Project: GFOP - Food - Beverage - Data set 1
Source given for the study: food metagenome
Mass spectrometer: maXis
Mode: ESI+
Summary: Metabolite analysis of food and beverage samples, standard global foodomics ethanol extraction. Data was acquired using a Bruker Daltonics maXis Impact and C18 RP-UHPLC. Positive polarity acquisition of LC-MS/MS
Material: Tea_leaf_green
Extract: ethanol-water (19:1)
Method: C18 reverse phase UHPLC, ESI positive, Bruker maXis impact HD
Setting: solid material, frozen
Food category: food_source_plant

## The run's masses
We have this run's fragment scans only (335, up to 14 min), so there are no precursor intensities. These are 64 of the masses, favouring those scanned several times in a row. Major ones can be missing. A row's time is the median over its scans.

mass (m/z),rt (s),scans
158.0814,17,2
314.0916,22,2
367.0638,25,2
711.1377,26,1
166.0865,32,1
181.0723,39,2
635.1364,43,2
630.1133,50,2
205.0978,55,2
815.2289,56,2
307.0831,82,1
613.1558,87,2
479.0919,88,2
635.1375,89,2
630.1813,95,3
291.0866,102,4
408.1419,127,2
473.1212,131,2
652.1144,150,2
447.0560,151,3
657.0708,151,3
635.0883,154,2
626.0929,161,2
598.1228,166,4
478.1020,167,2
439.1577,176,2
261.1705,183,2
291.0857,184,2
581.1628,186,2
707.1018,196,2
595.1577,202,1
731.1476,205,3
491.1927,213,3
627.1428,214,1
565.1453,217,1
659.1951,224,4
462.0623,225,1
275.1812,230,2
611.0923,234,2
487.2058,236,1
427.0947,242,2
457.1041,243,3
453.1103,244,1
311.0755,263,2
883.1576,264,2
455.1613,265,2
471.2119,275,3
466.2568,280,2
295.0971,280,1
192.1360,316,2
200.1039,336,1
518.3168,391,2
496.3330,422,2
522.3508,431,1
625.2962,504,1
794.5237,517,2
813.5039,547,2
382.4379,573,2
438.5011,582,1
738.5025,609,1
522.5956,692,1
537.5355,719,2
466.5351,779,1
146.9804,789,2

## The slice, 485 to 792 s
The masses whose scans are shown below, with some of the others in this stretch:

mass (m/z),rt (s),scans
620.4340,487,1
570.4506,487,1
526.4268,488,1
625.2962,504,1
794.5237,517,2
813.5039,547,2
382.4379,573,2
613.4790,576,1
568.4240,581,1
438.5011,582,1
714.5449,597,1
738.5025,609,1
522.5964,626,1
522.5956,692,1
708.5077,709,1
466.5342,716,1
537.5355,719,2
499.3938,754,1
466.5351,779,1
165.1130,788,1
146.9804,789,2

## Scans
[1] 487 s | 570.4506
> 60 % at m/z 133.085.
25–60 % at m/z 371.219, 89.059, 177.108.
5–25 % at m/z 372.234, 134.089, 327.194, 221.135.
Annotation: Ion C29H64NO9+, likely [M+NH4]+ of C29H60O9; structure open. A better scan would help confirm this. Estimated probability 0.74.
Fragment ions: 221.135 C17H17+; 133.085 C6H13O3+; 89.059 C4H9O2+
Candidates for C29H60O9 [M+NH4]+, with the chance of each: CCCCCCCCCCCC(C)OCCOCCOCCOCCOCCOCCOCCOCCO, p=19%; CCCCCCCCCCCCCOCCOCCOCCOCCOCCOCCOCCOCCO, p=10%; CCCCCCCCCCC(CC)OCCOCCOCCOCCOCCOCCOCCOCCO (in silico), p=3%; something else, p=68%

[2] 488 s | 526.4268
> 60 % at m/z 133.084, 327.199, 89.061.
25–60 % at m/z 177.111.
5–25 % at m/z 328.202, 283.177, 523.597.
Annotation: Ion C27H60NO8+, likely [M+NH4]+ of C27H56O8; structure open. Estimated probability 0.97. Class: Organooxygen compounds.
Fragment ions: 327.199 C14H31O8+ (loss of C13H29N); 283.177 C12H27O7+
Candidates for C27H56O8 [M+NH4]+, with the chance of each: CCCCCCCCCCCCCOCCOCCOCCOCCOCCOCCOCCO, p=19%; CCCCCCCCCCCC(C)OCCOCCOCCOCCOCCOCCOCCO (in silico), p=10%; something else, p=71%

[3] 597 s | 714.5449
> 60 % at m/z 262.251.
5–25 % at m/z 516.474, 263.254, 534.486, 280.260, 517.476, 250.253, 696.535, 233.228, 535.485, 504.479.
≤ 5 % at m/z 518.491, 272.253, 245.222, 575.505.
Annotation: A weak lead: HexCer 34:2;O3, C40H75NO9, [M+H]+. Estimated probability 0.53.
Fragment ions: 696.535 C40H74NO8+ (loss of H2O); 575.505 C37H67O4+ (loss of C3H9NO5); 535.485 C38H63O+; 534.486 C34H64NO3+ (loss of C6H12O6); 518.491 C34H64NO2+ (loss of C6H12O7); 517.476 C38H61+; 516.474 C34H62NO2+ (loss of C6H14O7); 504.479 C33H62NO2+; 262.251 C18H32N+; 250.253 C17H32N+; 233.228 C17H29+

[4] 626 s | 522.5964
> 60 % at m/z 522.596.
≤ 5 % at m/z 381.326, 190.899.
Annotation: Best ion formula, uncertain: C36H76N+. A better scan would help confirm this.

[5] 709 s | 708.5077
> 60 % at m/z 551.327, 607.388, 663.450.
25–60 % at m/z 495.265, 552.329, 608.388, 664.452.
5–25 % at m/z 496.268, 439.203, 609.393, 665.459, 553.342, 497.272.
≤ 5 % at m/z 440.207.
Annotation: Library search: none. Formula candidates: C40H70NO9+ 0.12. Precursor loses C2H7N to 663.450.

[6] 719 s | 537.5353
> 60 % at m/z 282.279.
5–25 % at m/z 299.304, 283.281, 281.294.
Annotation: Tentatively N-[2-(hexadecanoylamino)ethyl]hexadecanamide, CCCCCCCCCCCCCCCC(=O)NCCNC(=O)CCCCCCCCCCCCCCC or a related isomer (C34H68N2O2, [M+H]+). Estimated probability 0.68. Class: Fatty Acyls.
Fragment ions: 299.304 C18H39N2O+; 282.279 C18H36NO+; 281.294 C18H37N2+

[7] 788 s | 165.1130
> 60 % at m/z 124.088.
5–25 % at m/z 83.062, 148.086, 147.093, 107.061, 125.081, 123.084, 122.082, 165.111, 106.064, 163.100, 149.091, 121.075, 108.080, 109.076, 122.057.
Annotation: Best ion formula, uncertain: C8H13N4+. Estimated probability 0.81.
Fragment ions: 148.086 C8H10N3+ (loss of NH3); 125.081 C5H9N4+ (loss of C3H4); 124.088 C6H10N3+ (loss of C2H3N); 121.075 C7H9N2+ (loss of CH4N2); 109.076 C6H9N2+ (loss of C2H4N2); 108.080 C7H10N+ (loss of CH3N3); 107.061 C6H7N2+ (loss of C2H6N2); 106.064 C7H8N+ (loss of CH5N3); 83.062 C4H7N2+ (loss of C4H6N2)

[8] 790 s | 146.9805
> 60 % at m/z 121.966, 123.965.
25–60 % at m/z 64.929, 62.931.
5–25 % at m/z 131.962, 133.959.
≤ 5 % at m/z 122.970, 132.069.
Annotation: Reads as inorganic or metal-containing ion. Estimated probability 0.80.

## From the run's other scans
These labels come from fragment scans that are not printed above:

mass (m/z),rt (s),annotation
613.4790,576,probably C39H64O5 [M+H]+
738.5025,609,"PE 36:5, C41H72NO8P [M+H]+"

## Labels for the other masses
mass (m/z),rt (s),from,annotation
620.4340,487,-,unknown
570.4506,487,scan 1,probably C29H60O9 [M+NH4]+
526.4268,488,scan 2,probably C27H56O8 [M+NH4]+
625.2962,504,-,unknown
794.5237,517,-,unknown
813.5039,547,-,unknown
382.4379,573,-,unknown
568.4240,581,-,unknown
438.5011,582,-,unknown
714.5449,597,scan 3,"tentatively HexCer 34:2;O3, C40H75NO9 [M+H]+"
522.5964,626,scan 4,tentatively C36H76N+
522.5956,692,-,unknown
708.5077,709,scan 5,unknown
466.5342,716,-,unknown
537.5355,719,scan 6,"tentatively N-[2-(hexadecanoylamino)ethyl]hexadecanamide or an isomer, C34H68N2O2 [M+H]+, usually a lab contaminant"
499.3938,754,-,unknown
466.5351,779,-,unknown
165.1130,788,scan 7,tentatively C8H13N4+
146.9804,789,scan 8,probably an inorganic or metal-containing ion